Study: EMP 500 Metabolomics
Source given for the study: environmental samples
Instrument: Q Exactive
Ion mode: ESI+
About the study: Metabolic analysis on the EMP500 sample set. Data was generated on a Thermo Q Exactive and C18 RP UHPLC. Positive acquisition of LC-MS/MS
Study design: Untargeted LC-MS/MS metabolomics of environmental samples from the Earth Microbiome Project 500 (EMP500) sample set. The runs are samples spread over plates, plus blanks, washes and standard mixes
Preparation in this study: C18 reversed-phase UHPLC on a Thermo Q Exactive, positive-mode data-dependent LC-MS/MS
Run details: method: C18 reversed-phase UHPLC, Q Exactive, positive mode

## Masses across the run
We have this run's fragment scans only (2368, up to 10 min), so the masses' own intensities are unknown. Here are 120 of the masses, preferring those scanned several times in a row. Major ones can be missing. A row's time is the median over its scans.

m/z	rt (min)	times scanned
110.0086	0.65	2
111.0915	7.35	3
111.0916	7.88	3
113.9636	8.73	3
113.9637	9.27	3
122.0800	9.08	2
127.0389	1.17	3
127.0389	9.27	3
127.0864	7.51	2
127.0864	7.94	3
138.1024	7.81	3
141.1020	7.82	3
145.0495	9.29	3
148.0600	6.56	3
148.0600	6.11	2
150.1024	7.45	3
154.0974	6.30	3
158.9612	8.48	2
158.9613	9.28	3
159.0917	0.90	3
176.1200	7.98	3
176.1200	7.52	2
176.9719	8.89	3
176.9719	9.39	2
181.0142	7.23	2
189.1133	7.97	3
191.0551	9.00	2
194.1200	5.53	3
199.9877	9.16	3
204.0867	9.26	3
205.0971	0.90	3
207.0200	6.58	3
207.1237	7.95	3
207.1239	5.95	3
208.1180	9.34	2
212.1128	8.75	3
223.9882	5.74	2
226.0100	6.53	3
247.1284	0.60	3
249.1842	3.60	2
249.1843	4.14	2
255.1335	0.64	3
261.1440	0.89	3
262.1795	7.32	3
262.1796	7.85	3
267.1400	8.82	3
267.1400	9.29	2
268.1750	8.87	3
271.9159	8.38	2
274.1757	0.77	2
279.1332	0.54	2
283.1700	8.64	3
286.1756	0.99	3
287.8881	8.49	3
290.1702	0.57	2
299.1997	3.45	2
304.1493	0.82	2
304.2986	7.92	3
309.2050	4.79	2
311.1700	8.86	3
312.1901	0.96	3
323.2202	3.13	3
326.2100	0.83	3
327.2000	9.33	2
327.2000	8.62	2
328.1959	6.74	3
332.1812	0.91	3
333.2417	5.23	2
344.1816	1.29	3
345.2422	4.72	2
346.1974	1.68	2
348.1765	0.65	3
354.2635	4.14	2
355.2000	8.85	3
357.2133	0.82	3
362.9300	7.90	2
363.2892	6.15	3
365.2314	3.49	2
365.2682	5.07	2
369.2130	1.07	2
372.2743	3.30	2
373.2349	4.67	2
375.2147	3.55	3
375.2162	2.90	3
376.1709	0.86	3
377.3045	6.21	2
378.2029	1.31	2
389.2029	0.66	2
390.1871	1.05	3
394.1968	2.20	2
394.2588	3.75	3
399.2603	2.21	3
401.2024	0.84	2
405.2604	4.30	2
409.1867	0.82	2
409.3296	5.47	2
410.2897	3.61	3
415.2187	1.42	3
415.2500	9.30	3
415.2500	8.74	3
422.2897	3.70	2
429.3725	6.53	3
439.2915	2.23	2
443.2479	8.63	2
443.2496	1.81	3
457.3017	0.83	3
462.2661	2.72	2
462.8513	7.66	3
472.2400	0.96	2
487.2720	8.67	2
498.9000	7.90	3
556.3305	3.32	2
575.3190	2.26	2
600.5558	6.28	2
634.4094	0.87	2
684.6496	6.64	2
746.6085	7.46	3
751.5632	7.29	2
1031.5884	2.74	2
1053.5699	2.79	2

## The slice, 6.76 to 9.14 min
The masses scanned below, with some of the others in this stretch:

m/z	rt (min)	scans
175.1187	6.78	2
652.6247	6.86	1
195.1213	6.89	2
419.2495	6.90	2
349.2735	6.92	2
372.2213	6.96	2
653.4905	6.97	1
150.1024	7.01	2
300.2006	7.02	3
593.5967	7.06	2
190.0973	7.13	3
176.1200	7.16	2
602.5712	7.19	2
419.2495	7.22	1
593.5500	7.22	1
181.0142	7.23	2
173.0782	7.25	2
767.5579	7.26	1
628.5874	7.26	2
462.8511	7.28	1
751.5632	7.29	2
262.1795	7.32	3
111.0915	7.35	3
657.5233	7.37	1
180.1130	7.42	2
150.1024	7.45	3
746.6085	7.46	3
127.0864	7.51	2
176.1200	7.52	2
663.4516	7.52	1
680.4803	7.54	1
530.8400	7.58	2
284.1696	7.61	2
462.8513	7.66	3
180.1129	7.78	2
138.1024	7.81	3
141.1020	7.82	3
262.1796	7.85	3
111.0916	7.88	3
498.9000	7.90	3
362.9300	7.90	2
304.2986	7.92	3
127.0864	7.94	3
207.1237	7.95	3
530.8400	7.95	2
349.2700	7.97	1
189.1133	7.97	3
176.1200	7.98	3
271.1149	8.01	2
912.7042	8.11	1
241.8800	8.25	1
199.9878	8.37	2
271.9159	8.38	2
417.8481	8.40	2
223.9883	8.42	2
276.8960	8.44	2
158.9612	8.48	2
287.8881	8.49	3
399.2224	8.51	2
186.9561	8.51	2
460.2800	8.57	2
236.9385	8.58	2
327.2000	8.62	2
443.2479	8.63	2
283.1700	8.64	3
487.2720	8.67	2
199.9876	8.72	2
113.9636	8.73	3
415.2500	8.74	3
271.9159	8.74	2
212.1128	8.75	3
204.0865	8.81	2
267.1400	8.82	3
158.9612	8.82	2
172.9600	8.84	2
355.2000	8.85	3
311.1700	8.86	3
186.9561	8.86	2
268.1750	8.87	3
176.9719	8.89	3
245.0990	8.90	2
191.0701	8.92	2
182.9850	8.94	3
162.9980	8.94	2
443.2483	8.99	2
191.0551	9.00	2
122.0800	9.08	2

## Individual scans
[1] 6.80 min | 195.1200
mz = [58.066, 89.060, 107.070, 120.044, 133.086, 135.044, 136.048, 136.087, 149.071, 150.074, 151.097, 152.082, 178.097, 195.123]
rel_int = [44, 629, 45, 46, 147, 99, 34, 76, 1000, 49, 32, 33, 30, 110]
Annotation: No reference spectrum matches. No confident formula.

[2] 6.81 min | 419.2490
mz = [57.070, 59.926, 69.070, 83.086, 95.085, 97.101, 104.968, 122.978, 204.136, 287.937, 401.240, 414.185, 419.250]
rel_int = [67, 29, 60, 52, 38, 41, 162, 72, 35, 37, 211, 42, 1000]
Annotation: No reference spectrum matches. No confident formula. Neutral losses: H2O to 401.240. Fragments with one fitting formula: 97.101 C7H13+, 95.085 C7H11+, 83.086 C6H11+, 69.070 C5H9+, 57.070 C4H9+.

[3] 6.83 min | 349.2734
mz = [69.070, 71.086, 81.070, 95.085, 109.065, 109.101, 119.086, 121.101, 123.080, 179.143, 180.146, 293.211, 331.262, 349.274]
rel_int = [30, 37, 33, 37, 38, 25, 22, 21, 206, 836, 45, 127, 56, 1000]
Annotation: Tentatively 12,15-Epoxy-13,14-dimethyleicosa-10,12,14-trienoic acid, CCCCCc1oc(C=CCCCCCCCCC(=O)O)c(C)c1C or a related isomer (C22H36O3, [M+H]+). Confidence 0.51.
Ranked candidates for C22H36O3 [M+H]+:
- 12,15-Epoxy-13,14-dimethyleicosa-10,12,14-trienoic acid, CCCCCc1oc(C=CCCCCCCCCC(=O)O)c(C)c1C: 30%
- 10-(4-octylfuran-3-yl)dec-8-enoic acid, CCCCCCCCc1cocc1CC=CCCCCCCC(=O)O: 4%
- something else: 66%
Peaks:
- 349.274: precursor
- 331.262: C22H35O2+
- 293.211: C18H29O3+
- 179.143: C12H19O+
- 123.080: C8H11O+
- 109.065: C7H9O+
- 95.085: C7H11+
- 71.086: C5H11+

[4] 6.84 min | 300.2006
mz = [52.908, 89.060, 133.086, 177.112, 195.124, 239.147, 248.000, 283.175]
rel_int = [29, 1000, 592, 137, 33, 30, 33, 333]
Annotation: [M+NH4]+ of C12H26O7: Hexaethylene glycol, OCCOCCOCCOCCOCCOCCO. Confidence 0.94.
Ranked candidates for C12H26O7 [M+NH4]+:
- Hexaethylene glycol, OCCOCCOCCOCCOCCOCCO: 94%
- something else: 6%
Peaks:
- 283.175: C12H27O7+
- 133.086: C6H13O3+ (piece *CCOCCOCCO)
- 89.060: C4H9O2+ (piece *CCOCCO)

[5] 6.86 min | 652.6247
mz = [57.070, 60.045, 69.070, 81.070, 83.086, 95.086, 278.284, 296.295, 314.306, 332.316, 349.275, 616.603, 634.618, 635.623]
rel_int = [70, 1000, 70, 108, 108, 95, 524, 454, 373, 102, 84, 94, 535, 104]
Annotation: Probably Cer 41:1;O3, C41H81NO4, as [M+H]+. Confidence 0.88.
Peaks:
- 616.603: C41H78NO2+
- 349.275: C22H37O3+
- 332.316: C19H42NO3+
- 314.306: C19H40NO2+
- 296.295: C19H38NO+
- 278.284: C19H36N+
- 95.086: C7H11+
- 83.086: C6H11+
- 81.070: C6H9+
- 69.070: C5H9+
- 60.045: C2H6NO+
- 57.070: C4H9+

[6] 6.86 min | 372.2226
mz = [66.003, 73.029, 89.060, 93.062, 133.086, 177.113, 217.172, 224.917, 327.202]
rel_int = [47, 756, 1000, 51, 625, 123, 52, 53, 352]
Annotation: Likely formula C15H30O9 ([M+NH4]+, ion C15H34NO9+). Confidence 0.99. Likely class: Carboxylic acids and derivatives.
Ranked candidates for C15H30O9 [M+NH4]+:
- O=COCCOCCOCCOCCOCCOCCOCCO (in silico): 22%
- O=C(O)CCOCCOCCOCCOCCOCCOCCO: 5%
- something else: 73%
Peaks:
- 327.202: C14H31O8+
- 177.113: C8H17O4+
- 133.086: C6H13O3+
- 89.060: C4H9O2+
- 73.029: C3H5O2+

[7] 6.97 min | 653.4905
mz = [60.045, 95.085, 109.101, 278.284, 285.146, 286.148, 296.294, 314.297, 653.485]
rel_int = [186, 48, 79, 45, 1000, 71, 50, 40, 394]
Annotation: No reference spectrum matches. No confident formula. Fragments with one fitting formula: 109.101 C8H13+, 60.045 C2H6NO+.

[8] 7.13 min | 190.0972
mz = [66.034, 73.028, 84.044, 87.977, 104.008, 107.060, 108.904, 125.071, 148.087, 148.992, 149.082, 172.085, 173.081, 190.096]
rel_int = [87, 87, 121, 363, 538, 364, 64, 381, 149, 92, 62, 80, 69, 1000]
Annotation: Tentative composition C10H12N3O+.

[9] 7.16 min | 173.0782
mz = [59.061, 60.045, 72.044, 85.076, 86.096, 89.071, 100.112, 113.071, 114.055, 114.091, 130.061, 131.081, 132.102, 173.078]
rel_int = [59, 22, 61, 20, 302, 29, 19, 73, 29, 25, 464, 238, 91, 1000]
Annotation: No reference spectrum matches. No confident formula. Fragments with one fitting formula: 131.081 C5H11N2O2+, 114.055 C5H8NO2+, 113.071 C5H9N2O+.

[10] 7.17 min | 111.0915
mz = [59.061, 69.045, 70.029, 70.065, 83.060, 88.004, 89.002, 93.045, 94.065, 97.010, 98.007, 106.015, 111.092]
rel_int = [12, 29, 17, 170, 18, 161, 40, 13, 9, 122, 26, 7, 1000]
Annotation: Composition C6H11N2+; not identified further.

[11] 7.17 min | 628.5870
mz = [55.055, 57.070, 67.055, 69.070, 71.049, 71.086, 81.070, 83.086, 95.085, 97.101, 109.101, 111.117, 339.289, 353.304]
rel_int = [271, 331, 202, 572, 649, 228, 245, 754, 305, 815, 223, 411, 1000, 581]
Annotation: Likely formula C38H74O5 ([M+NH4]+, ion C38H78NO5+). Confidence 0.92.
Peaks:
- 339.289: C21H39O3+
- 111.117: C8H15+
- 109.101: C8H13+
- 97.101: C7H13+
- 95.085: C7H11+
- 83.086: C6H11+
- 81.070: C6H9+
- 71.086: C5H11+
- 71.049: C4H7O+
- 69.070: C5H9+
- 67.055: C5H7+
- 57.070: C4H9+
- 55.055: C4H7+

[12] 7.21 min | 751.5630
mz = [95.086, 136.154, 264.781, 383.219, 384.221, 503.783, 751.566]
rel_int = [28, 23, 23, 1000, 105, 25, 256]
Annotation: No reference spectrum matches. Formula candidates: C44H80O7P+ 0.34.

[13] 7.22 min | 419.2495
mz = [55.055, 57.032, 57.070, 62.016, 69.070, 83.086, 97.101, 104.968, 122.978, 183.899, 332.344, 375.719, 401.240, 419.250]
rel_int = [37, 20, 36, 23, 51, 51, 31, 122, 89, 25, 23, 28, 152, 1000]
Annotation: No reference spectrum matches. No confident formula. Neutral losses: H2O to 401.240. Fragments with one fitting formula: 97.101 C7H13+, 83.086 C6H11+, 69.070 C5H9+, 57.070 C4H9+, 55.055 C4H7+.

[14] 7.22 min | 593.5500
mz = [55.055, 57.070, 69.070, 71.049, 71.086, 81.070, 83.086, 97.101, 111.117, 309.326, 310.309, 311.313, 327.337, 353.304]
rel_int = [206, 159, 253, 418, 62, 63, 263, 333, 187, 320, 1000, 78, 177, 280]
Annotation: Comes out with scan 11, and together they fit one molecule, C38H74O5, as [M+NH4]+ there and [M+H-H2O]+ here. So this ion is probably C38H73O4+.
Peaks:
- 353.304: C22H41O3+
- 111.117: C8H15+
- 97.101: C7H13+
- 83.086: C6H11+
- 81.070: C6H9+
- 71.086: C5H11+
- 71.049: C4H7O+
- 69.070: C5H9+
- 57.070: C4H9+
- 55.055: C4H7+

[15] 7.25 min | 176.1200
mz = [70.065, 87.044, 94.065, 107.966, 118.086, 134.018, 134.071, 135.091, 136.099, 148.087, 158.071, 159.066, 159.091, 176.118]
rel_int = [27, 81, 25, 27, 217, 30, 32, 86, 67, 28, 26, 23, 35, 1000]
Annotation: Tentative composition C10H14N3+.

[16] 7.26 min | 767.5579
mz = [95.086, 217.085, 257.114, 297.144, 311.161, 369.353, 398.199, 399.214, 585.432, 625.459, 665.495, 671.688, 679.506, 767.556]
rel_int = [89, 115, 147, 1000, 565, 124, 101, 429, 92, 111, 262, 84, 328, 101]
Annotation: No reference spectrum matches. No confident formula. Fragments with one fitting formula: 95.086 C7H11+.

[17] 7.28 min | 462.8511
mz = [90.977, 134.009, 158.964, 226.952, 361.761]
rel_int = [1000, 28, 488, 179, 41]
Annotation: Probably not a sample metabolite as such: salt cluster ion, C4H8O10Cl2Na6K+. Confidence 0.87.

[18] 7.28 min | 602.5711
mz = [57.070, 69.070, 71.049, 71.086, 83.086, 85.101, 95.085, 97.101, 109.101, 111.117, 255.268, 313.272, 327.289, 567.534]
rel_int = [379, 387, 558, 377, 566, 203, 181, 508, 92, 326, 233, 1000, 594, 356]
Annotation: Likely formula C36H72O5 ([M+NH4]+, ion C36H76NO5+). Confidence 0.99.
Peaks:
- 567.534: C36H71O4+
- 327.289: C20H39O3+
- 313.272: C19H37O3+
- 255.268: C17H35O+
- 111.117: C8H15+
- 109.101: C8H13+
- 97.101: C7H13+
- 95.085: C7H11+
- 85.101: C6H13+
- 83.086: C6H11+
- 71.086: C5H11+
- 71.049: C4H7O+
- 69.070: C5H9+
- 57.070: C4H9+

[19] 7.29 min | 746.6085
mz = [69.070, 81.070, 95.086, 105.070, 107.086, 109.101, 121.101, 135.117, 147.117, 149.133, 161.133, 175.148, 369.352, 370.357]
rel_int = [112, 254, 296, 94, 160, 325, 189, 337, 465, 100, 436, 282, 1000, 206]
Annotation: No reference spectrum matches. Formula candidates: C49H80NO4+ 0.25. Fragments with one fitting formula: 161.133 C12H17+, 149.133 C11H17+, 147.117 C11H15+, 135.117 C10H15+, 121.101 C9H13+, 109.101 C8H13+, 107.086 C8H11+, 105.070 C8H9+, 95.086 C7H11+, 81.070 C6H9+, 69.070 C5H9+.

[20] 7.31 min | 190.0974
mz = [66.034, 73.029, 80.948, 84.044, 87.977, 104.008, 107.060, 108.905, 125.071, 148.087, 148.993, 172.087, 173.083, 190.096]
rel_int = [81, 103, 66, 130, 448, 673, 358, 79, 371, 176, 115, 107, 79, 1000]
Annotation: Tentative composition C10H12N3O+.

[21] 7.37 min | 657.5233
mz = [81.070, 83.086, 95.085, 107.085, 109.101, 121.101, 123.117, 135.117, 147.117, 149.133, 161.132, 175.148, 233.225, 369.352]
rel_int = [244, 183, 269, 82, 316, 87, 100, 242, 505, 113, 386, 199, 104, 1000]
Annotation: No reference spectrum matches. Formula candidates: C45H69O3+ 0.66. Assuming C45H69O3+: fragment formulas: 369.352 C27H45+, 233.225 C17H29+, 175.148 C13H19+, 161.132 C12H17+, 149.133 C11H17+, 147.117 C11H15+, 135.117 C10H15+, 123.117 C9H15+, 121.101 C9H13+, 109.101 C8H13+, 107.085 C8H11+, 95.085 C7H11+, 83.086 C6H11+, 81.070 C6H9+.

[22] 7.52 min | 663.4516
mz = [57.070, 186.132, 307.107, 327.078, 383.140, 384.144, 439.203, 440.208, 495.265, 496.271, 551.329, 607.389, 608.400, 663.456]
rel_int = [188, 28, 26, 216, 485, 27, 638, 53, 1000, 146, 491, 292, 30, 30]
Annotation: Composition C42H64O4P+; not identified further. Confidence 0.95.
Peaks:
- 663.456: precursor
- 607.389: C38H56O4P+
- 551.329: C34H48O4P+
- 495.265: C30H40O4P+
- 439.203: C26H32O4P+
- 383.140: C22H24O4P+
- 327.078: C18H16O4P+
- 57.070: C4H9+

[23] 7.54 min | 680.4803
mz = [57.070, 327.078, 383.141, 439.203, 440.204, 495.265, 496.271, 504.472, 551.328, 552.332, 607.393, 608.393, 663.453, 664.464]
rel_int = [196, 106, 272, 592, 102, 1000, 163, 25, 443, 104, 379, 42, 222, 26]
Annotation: Likely Tris(2,4-di-tert-butylphenyl)phosphate, CC(C)(C)c1ccc(OP(=O)(Oc2ccc(C(C)(C)C)cc2C(C)(C)C)Oc2ccc(C(C)(C)C)cc2C(C)(C)C)c(C(C)(C)C)c1 (C42H63O4P, [M+NH4]+). Confidence 0.86.
Ranked candidates for C42H63O4P [M+NH4]+:
- Tris(2,4-di-tert-butylphenyl)phosphate, CC(C)(C)c1ccc(OP(=O)(Oc2ccc(C(C)(C)C)cc2C(C)(C)C)Oc2ccc(C(C)(C)C)cc2C(C)(C)C)c(C(C)(C)C)c1: 86%
- something else: 14%
Peaks:
- 663.453: C42H64O4P+
- 607.393: C38H56O4P+
- 551.328: C34H48O4P+
- 495.265: C30H40O4P+
- 439.203: C26H32O4P+
- 383.141: C22H24O4P+
- 327.078: C18H16O4P+
- 57.070: C4H9+ (piece *C(C)(C)C)

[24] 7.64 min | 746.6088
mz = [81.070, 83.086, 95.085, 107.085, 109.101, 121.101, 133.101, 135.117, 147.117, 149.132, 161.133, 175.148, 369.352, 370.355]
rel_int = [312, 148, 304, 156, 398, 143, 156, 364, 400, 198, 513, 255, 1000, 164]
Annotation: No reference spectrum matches. Formula candidates: C49H80NO4+ 0.25. Fragments with one fitting formula: 161.133 C12H17+, 149.132 C11H17+, 147.117 C11H15+, 135.117 C10H15+, 133.101 C10H13+, 121.101 C9H13+, 109.101 C8H13+, 107.085 C8H11+, 95.085 C7H11+, 83.086 C6H11+, 81.070 C6H9+.

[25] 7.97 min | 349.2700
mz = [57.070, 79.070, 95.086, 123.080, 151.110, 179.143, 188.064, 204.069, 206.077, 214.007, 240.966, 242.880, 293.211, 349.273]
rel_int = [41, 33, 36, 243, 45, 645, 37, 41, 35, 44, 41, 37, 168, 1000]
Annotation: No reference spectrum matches. No confident formula. Fragments with one fitting formula: 123.080 C8H11O+, 95.086 C7H11+, 57.070 C4H9+.

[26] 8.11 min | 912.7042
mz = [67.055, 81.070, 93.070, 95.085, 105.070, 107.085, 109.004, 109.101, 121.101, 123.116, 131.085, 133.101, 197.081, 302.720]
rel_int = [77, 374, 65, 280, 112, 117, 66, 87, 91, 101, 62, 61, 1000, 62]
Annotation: Likely formula C59H90O6 ([M+NH4]+, ion C59H94NO6+). Confidence 0.74.
Peaks:
- 197.081: C10H13O4+
- 133.101: C10H13+
- 131.085: C10H11+
- 123.116: C9H15+
- 121.101: C9H13+
- 109.101: C8H13+
- 107.085: C8H11+
- 105.070: C8H9+
- 95.085: C7H11+
- 93.070: C7H9+
- 81.070: C6H9+
- 67.055: C5H7+

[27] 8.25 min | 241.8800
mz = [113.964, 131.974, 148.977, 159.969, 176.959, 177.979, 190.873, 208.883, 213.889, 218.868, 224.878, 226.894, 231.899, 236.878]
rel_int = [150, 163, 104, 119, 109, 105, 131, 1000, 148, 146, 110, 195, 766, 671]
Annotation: Likely inorganic or metal-containing ion. Confidence 0.80.

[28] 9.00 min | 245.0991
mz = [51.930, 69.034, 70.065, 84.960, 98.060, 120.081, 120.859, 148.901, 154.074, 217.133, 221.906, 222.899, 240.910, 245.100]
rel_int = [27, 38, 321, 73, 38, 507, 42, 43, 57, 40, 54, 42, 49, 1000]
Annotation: Likely inorganic or metal-containing ion. This scan alone may not settle the call. Confidence 0.78.

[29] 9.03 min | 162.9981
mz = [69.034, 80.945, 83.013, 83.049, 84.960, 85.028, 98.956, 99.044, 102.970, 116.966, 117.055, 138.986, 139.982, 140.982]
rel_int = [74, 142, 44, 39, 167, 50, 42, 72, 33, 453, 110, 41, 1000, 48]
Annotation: Likely inorganic or metal-containing ion. This scan alone may not settle the call. Confidence 0.78.

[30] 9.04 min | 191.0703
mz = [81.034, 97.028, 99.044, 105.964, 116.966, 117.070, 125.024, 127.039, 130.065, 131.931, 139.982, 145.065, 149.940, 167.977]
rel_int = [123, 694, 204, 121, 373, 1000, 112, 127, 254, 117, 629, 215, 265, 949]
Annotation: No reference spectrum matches. No confident formula. Neutral losses: CH2O2 to 145.065, C2H2O3 to 117.070. Fragments with one fitting formula: 130.065 C9H8N+, 127.039 C6H7O3+, 125.024 C6H5O3+, 117.070 C9H9+, 97.028 C5H5O2+, 81.034 C5H5O+. Commonly read as 130.065 (indole methylene), though other structures fit.

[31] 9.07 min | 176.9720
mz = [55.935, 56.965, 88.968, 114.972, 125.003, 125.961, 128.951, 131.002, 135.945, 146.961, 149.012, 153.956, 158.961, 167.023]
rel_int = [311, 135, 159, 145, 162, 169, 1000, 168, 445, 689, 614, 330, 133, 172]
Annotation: Likely inorganic or metal-containing ion. Confidence 0.80.

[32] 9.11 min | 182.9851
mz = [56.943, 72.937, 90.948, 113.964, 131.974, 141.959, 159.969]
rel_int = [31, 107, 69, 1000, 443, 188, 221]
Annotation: Likely inorganic or metal-containing ion. Confidence 0.80.

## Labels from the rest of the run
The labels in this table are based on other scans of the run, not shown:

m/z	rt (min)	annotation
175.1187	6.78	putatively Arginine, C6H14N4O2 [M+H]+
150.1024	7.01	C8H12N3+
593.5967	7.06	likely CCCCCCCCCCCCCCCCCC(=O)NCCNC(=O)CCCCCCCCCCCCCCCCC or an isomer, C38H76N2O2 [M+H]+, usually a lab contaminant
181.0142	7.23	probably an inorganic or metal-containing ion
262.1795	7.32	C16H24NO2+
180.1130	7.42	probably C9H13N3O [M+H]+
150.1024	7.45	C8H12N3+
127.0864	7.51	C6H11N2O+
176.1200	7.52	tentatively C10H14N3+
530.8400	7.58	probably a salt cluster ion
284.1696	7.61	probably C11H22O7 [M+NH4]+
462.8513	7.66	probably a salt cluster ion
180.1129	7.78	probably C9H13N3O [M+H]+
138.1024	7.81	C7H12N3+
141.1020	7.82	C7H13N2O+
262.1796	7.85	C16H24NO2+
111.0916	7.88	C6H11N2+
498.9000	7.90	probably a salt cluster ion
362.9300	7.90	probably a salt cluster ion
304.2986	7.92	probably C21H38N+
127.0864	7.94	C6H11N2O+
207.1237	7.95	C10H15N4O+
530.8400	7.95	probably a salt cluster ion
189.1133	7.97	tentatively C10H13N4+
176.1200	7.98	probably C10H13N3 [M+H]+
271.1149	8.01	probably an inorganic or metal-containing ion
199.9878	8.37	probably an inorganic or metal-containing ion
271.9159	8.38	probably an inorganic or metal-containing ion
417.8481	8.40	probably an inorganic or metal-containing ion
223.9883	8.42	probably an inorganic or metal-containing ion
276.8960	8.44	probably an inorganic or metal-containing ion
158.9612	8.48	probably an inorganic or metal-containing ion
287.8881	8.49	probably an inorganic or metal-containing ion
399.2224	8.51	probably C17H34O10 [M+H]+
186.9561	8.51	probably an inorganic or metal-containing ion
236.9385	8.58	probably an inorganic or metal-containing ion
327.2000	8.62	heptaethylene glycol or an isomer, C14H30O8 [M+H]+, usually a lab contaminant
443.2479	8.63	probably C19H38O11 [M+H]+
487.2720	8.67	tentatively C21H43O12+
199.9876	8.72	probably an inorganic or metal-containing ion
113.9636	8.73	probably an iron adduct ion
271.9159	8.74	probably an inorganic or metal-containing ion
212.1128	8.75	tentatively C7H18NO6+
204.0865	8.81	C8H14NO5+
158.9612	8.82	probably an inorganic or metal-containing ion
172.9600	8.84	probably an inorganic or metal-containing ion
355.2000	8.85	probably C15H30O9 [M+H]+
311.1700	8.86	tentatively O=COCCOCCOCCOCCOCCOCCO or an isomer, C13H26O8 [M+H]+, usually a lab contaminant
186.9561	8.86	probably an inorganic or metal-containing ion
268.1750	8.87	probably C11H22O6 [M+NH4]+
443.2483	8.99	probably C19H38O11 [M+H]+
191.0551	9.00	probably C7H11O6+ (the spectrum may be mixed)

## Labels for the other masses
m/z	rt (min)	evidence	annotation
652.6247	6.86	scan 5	likely Cer 41:1;O3, C41H81NO4 [M+H]+
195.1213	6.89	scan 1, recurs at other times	unknown (perhaps background, or a peak's tail)
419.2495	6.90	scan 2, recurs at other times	unknown (perhaps background, or a peak's tail)
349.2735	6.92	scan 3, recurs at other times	tentatively 12,15-Epoxy-13,14-dimethyleicosa-10,12,14-trienoic acid or an isomer, C22H36O3 [M+H]+ (perhaps background, or a peak's tail)
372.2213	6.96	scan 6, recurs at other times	probably C15H30O9 [M+NH4]+ (perhaps background, or a peak's tail)
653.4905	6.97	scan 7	unknown
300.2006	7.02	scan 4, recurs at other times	Hexaethylene glycol, C12H26O7 [M+NH4]+, usually a lab contaminant (perhaps background, or a peak's tail)
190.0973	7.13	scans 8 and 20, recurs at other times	tentatively C10H12N3O+ (perhaps background, or a peak's tail)
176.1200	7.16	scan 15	tentatively C10H14N3+
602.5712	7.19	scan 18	probably C36H72O5 [M+NH4]+
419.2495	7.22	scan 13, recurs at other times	unknown (perhaps background, or a peak's tail)
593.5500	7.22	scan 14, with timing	probably [M+H-H2O]+ of the molecule that gives 628.5874 (C38H74O5)
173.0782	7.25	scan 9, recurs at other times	unknown (perhaps background, or a peak's tail)
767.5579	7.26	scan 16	unknown
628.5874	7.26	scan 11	probably C38H74O5 [M+NH4]+
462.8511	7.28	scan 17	probably a salt cluster ion
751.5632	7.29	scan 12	unknown
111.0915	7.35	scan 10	probably C6H11N2+
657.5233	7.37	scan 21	unknown
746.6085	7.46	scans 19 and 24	unknown
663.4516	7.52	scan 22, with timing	probably [M+H]+ of the molecule that gives 680.4803 (likely Tris(2,4-di-tert-butylphenyl)phosphate), usually a lab contaminant
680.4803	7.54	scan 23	likely Tris(2,4-di-tert-butylphenyl)phosphate, C42H63O4P [M+NH4]+, usually a lab contaminant
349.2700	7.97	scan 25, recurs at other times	unknown (perhaps background, or a peak's tail)
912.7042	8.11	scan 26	probably C59H90O6 [M+NH4]+
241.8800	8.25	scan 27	probably an inorganic or metal-containing ion
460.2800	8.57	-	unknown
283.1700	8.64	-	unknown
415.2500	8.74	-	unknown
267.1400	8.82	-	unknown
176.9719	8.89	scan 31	probably an inorganic or metal-containing ion
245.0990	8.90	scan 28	probably an inorganic or metal-containing ion
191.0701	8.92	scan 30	unknown
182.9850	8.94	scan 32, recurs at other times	probably an inorganic or metal-containing ion (perhaps background, or a peak's tail)
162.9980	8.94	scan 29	probably an inorganic or metal-containing ion
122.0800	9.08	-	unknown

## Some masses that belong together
- At 7.26 min, 2 masses probably come from one molecule, C38H74O5: 628.5874 [M+NH4]+ and 593.5500 [M+H-H2O]+.
- At 7.54 min, 2 masses probably come from one molecule, likely Tris(2,4-di-tert-butylphenyl)phosphate (C42H63O4P), usually a lab contaminant: 680.4803 [M+NH4]+ and 663.4516 [M+H]+.